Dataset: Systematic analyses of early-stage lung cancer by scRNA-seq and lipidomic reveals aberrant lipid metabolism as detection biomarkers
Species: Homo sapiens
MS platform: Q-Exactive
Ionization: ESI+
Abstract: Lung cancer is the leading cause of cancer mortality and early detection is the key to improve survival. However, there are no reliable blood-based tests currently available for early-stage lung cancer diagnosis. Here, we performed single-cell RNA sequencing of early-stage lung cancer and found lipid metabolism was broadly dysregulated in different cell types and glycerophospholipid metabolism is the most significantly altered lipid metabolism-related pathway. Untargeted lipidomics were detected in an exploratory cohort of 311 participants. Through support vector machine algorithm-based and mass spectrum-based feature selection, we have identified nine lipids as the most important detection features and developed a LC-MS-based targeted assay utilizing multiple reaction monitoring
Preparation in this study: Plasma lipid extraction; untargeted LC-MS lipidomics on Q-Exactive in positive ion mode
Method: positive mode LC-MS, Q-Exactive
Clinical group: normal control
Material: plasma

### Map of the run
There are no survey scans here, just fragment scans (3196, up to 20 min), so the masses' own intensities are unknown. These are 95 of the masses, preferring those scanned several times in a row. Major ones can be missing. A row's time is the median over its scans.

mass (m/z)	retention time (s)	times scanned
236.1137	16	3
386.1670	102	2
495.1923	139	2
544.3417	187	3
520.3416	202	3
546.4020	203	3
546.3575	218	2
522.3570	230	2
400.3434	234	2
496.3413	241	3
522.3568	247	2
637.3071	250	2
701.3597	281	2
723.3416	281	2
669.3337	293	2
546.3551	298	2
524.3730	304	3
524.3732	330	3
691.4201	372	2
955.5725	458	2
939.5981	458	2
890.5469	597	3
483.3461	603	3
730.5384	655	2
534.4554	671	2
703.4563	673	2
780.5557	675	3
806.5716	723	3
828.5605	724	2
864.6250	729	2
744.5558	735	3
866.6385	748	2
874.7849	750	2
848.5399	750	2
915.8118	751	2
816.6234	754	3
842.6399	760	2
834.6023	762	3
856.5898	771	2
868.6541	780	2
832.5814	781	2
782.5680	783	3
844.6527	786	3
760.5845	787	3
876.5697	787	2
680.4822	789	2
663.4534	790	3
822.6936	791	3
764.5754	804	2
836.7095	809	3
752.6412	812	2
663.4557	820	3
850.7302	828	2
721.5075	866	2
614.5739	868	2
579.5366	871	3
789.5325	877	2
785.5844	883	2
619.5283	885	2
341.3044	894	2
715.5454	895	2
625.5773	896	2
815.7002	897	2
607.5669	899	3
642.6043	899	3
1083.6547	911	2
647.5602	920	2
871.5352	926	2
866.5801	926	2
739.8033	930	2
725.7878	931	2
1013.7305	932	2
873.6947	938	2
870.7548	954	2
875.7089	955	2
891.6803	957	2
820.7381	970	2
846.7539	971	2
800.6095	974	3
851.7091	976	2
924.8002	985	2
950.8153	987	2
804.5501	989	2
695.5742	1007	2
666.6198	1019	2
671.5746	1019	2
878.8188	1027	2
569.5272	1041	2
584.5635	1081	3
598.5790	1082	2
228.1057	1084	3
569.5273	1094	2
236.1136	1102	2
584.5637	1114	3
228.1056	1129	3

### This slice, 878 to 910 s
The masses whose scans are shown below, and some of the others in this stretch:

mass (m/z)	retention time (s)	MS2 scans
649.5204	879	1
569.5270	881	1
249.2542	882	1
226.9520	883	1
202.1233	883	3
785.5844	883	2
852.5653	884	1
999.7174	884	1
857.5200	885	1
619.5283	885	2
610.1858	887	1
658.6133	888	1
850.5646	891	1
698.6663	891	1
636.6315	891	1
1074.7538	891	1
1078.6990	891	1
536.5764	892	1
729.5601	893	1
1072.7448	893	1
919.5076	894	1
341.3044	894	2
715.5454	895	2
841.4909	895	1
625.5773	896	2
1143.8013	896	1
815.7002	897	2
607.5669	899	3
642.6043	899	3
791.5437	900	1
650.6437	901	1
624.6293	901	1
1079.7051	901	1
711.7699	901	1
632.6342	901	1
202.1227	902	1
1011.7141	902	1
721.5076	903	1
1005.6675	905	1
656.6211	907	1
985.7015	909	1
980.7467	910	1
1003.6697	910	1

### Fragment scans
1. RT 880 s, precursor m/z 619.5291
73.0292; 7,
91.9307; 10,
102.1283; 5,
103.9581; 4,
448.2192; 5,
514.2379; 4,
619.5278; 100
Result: Ion formula C37H72NaO5+; adduct and structure open. Another ion of the same compound would help confirm this.

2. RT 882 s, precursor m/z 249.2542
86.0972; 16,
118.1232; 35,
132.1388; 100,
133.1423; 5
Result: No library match. Formula: undetermined. Small ions: 132.1388 C7H18NO+, 118.1232 C6H16NO+.

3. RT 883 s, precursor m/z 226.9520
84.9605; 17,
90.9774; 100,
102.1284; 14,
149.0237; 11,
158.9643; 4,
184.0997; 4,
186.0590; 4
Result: Reads as salt cluster ion.

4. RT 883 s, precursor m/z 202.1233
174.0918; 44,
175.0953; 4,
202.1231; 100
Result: Tentatively 6-ethoxy-2,4-dimethylquinoline, CCOc1ccc2nc(C)cc(C)c2c1 (C13H15NO, [M+H]+). Class: Quinolines and derivatives.
Peak assignments: 174.0918 C11H12NO+ (loss of C2H4); 202.1231 precursor
Candidates for C13H15NO [M+H]+, with the chance of each: 6-ethoxy-2,4-dimethylquinoline, CCOc1ccc2nc(C)cc(C)c2c1 67%; none of these 33%

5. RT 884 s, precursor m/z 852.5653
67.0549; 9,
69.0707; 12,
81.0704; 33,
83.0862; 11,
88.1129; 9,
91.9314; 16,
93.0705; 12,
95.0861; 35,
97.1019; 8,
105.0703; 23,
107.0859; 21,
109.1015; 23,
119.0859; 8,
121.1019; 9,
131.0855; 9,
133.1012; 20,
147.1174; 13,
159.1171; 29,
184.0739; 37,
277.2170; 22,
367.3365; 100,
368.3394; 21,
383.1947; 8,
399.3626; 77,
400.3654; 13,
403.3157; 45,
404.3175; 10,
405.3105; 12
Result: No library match. Formula: undetermined. Small ions: 159.1171 C12H15+, 147.1174 C11H15+, 133.1012 C10H13+, 131.0855 C10H11+, 121.1019 C9H13+, 119.0859 C9H11+, 109.1015 C8H13+, 107.0859 C8H11+, 105.0703 C8H9+, 97.1019 C7H13+, 95.0861 C7H11+, 93.0705 C7H9+, 88.1129 C5H14N+, 83.0862 C6H11+, 81.0704 C6H9+, 69.0707 C5H9+, 67.0549 C5H7+.

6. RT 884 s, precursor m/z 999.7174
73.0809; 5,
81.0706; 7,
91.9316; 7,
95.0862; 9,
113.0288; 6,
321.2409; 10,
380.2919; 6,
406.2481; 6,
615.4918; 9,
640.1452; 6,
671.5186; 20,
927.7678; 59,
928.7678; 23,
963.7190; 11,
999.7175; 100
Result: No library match. Formula: undetermined. Small ions: 95.0862 C7H11+, 81.0706 C6H9+.

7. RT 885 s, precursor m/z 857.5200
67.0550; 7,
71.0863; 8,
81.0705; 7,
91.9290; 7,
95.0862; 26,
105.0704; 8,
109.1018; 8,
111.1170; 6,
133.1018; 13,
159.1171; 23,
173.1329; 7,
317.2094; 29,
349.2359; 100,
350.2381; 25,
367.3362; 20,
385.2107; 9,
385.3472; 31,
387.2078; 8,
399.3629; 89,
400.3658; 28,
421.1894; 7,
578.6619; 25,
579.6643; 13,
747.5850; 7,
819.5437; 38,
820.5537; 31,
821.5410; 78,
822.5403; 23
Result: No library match. Formula: undetermined. Small ions: 173.1329 C13H17+, 159.1171 C12H15+, 133.1018 C10H13+, 111.1170 C8H15+, 109.1018 C8H13+, 105.0704 C8H9+, 95.0862 C7H11+, 81.0705 C6H9+, 71.0863 C5H11+, 67.0550 C5H7+.

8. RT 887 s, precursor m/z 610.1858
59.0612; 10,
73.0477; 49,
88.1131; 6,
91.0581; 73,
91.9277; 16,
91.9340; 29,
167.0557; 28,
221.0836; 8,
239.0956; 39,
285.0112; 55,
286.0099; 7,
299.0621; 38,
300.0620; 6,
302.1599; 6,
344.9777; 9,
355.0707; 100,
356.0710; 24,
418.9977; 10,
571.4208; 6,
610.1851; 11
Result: Reads as siloxane background ion.

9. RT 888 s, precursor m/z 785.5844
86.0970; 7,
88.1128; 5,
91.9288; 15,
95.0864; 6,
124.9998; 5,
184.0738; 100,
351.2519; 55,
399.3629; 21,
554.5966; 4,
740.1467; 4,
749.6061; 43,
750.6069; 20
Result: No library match. Formula: undetermined. Small ions: 95.0864 C7H11+, 86.0970 C5H12N+.

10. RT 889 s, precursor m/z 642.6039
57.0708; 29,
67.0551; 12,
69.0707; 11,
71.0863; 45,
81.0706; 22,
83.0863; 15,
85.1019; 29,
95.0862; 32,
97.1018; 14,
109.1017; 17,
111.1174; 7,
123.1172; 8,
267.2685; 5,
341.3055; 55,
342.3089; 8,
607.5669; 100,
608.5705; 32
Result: Fragments are those of a diacylglycerol. Mass fits DG 18:0_18:0, C39H76O5, as [M+NH4]+.
Peak assignments: 57.0708 C4H9+; 67.0551 C5H7+; 69.0707 C5H9+; 71.0863 C5H11+; 81.0706 C6H9+; 83.0863 C6H11+; 85.1019 C6H13+; 95.0862 C7H11+; 97.1018 C7H13+; 109.1017 C8H13+; 111.1174 C8H15+; 123.1172 C9H15+; 267.2685 C18H35O+; 341.3055 C21H41O3+; 607.5669 C39H75O4+ (loss of H2O + NH3)

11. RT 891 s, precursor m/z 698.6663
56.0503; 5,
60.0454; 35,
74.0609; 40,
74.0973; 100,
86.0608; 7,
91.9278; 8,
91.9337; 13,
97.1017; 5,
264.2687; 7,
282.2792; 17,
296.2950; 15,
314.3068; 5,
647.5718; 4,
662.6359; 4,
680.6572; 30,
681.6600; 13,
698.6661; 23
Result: C43H88NO5+; most likely C43H87NO5 as [M+H]+. No structure assigned. Class: Sphingolipids.
Peak assignments: 56.0503 C3H6N+; 60.0454 C2H6NO+; 74.0609 C3H8NO+; 74.0973 C4H12N+; 86.0608 C4H8NO+; 97.1017 C7H13+; 264.2687 C18H34N+; 282.2792 C18H36NO+; 296.2950 C19H38NO+; 314.3068 C19H40NO2+; 680.6572 C43H86NO4+ (loss of H2O); 698.6661 precursor

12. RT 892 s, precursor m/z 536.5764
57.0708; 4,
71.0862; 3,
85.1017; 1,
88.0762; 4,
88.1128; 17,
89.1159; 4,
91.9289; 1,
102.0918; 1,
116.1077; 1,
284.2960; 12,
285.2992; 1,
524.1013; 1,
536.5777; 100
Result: C36H74NO+; most likely C36H73NO as [M+H]+. No structure assigned. Class: Fatty Acyls.
Peak assignments: 57.0708 C4H9+; 71.0862 C5H11+; 85.1017 C6H13+; 88.0762 C4H10NO+; 88.1128 C5H14N+; 102.0918 C5H12NO+; 116.1077 C6H14NO+; 284.2960 C18H38NO+; 536.5777 precursor
Candidates for C36H73NO [M+H]+, with the chance of each: N-octadecyloctadecanamide, CCCCCCCCCCCCCCCCCCNC(=O)CCCCCCCCCCCCCCCCC 45%; CCCCCCCCCCCCCCCCCCCCCCCCCCCCCCC(=O)NCCCCC (in silico) 3%; none of these 52%

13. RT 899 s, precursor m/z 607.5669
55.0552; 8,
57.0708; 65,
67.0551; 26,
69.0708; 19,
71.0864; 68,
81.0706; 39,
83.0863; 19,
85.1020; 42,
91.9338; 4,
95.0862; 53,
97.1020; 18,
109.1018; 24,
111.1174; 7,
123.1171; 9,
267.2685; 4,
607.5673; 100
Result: Appears at about the same time as scan 10, and together they fit one molecule, C39H76O5, as [M+NH4]+ there and [M+H-H2O]+ here. So this ion is probably C39H75O4+.
Peak assignments: 55.0552 C4H7+; 57.0708 C4H9+; 67.0551 C5H7+; 69.0708 C5H9+; 71.0864 C5H11+; 81.0706 C6H9+; 83.0863 C6H11+; 85.1020 C6H13+; 95.0862 C7H11+; 97.1020 C7H13+; 109.1018 C8H13+; 111.1174 C8H15+; 123.1171 C9H15+; 267.2685 C18H35O+; 607.5673 precursor

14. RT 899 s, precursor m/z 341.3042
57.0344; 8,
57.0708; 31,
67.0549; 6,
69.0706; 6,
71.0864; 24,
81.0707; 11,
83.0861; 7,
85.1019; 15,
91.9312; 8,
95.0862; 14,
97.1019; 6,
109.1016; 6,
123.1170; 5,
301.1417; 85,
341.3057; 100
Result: Best ion formula, uncertain: C21H41O3+. May be an in-source fragment.
Peak assignments: 57.0344 C3H5O+; 57.0708 C4H9+; 67.0549 C5H7+; 69.0706 C5H9+; 71.0864 C5H11+; 81.0707 C6H9+; 83.0861 C6H11+; 85.1019 C6H13+; 95.0862 C7H11+; 97.1019 C7H13+; 109.1016 C8H13+; 123.1170 C9H15+; 341.3057 precursor

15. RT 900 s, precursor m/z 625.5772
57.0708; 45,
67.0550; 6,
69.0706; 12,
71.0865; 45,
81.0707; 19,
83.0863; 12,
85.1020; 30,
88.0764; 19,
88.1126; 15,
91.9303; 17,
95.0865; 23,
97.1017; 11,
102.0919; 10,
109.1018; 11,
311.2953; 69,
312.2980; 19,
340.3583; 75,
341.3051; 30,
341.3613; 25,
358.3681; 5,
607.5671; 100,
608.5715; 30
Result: Elutes with scan 10, and together they fit one molecule, C39H76O5, as [M+NH4]+ there and [M+H]+ here. The ion is then C39H77O5+.
Peak assignments: 57.0708 C4H9+; 67.0550 C5H7+; 69.0706 C5H9+; 71.0865 C5H11+; 81.0707 C6H9+; 83.0863 C6H11+; 85.1020 C6H13+; 95.0865 C7H11+; 97.1017 C7H13+; 109.1018 C8H13+; 311.2953 C20H39O2+; 341.3051 C21H41O3+; 607.5671 C39H75O4+ (loss of H2O)

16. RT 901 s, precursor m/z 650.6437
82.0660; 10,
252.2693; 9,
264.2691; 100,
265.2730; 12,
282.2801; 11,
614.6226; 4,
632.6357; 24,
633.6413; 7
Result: The fragments point to ceramide: Cer 18:1;O2/24:0, C42H83NO3, [M+H]+.
Peak assignments: 82.0660 C5H8N+; 252.2693 C17H34N+; 264.2691 C18H34N+; 282.2801 C18H36NO+; 632.6357 C42H82NO2+ (loss of H2O)

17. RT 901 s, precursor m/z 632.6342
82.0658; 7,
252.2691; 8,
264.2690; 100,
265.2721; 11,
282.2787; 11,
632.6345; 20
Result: Comes out with scan 16, and together they fit one molecule, C42H83NO3, as [M+H]+ there and [M+H-H2O]+ here. That would make the ion C42H82NO2+.
Peak assignments: 82.0658 C5H8N+; 252.2691 C17H34N+; 264.2690 C18H34N+; 632.6345 precursor

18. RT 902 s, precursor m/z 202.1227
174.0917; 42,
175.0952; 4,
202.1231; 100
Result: Tentatively 6-ethoxy-2,4-dimethylquinoline, CCOc1ccc2nc(C)cc(C)c2c1 (C13H15NO, [M+H]+). Class: Quinolines and derivatives.
Peak assignments: 174.0917 C11H12NO+ (loss of C2H4); 202.1231 precursor
Candidates for C13H15NO [M+H]+, with the chance of each: 6-ethoxy-2,4-dimethylquinoline, CCOc1ccc2nc(C)cc(C)c2c1 67%; none of these 33%

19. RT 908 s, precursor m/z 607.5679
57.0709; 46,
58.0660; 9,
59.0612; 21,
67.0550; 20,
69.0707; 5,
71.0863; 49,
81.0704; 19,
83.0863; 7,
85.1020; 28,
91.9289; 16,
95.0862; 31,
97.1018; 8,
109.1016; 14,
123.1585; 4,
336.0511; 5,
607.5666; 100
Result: This mass peaks at the same time as that of scan 10, and the two masses fit one molecule, C39H76O5, as [M+NH4]+ there and [M+H-H2O]+ here. So this ion is probably C39H75O4+.
Peak assignments: 57.0709 C4H9+; 67.0550 C5H7+; 69.0707 C5H9+; 71.0863 C5H11+; 81.0704 C6H9+; 83.0863 C6H11+; 85.1020 C6H13+; 95.0862 C7H11+; 97.1018 C7H13+; 109.1016 C8H13+; 607.5666 precursor

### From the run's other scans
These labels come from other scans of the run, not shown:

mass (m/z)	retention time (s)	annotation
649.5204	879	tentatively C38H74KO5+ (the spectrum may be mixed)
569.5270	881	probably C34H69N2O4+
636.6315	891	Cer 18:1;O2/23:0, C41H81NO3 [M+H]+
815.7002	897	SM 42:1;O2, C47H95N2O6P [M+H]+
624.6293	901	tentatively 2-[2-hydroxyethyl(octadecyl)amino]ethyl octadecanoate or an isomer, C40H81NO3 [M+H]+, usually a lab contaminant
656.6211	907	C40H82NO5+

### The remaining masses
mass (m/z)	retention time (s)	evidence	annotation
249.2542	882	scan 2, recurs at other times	no label (perhaps background, or a peak's tail)
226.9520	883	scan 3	probably a salt cluster ion
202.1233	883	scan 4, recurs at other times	tentatively 6-ethoxy-2,4-dimethylquinoline, C13H15NO [M+H]+ (perhaps background, or a peak's tail)
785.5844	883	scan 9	no label
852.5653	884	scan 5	no label
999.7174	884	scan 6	no label
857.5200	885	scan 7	no label
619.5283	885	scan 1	probably C37H72NaO5+
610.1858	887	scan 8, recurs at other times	probably a siloxane background ion (perhaps background, or a peak's tail)
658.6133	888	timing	probably [M+Na]+ of the molecule that gives 636.6315 (Cer 18:1;O2/23:0)
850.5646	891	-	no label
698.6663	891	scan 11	probably C43H87NO5 [M+H]+
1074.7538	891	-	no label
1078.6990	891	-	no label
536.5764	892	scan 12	probably C36H73NO [M+H]+
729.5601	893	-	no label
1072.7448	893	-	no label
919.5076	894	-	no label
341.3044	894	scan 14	tentatively C21H41O3+
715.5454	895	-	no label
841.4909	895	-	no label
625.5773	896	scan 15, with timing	probably [M+H]+ of the molecule that gives 642.6043 (DG 18:0_18:0)
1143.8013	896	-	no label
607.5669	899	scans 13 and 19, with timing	probably [M+H-H2O]+ of the molecule that gives 642.6043 (DG 18:0_18:0)
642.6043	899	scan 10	DG 18:0_18:0, C39H76O5 [M+NH4]+
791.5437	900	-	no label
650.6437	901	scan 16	Cer 18:1;O2/24:0, C42H83NO3 [M+H]+
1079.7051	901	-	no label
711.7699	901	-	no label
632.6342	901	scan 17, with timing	probably [M+H-H2O]+ of the molecule that gives 650.6437 (Cer 18:1;O2/24:0)
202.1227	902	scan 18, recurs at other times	tentatively 6-ethoxy-2,4-dimethylquinoline, C13H15NO [M+H]+ (perhaps background, or a peak's tail)
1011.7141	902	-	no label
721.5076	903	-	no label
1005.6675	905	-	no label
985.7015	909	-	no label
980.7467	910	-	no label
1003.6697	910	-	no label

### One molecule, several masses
- At 891 s, 2 masses probably come from one molecule, Cer 18:1;O2/23:0 (C41H81NO3): 636.6315 [M+H]+ and 658.6133 [M+Na]+.
- At 899 s, 3 masses probably come from one molecule, DG 18:0_18:0 (C39H76O5): 642.6043 [M+NH4]+, 625.5773 [M+H]+ and 607.5669 [M+H-H2O]+.
- At 901 s, 2 masses probably come from one molecule, Cer 18:1;O2/24:0 (C42H83NO3): 650.6437 [M+H]+ and 632.6342 [M+H-H2O]+.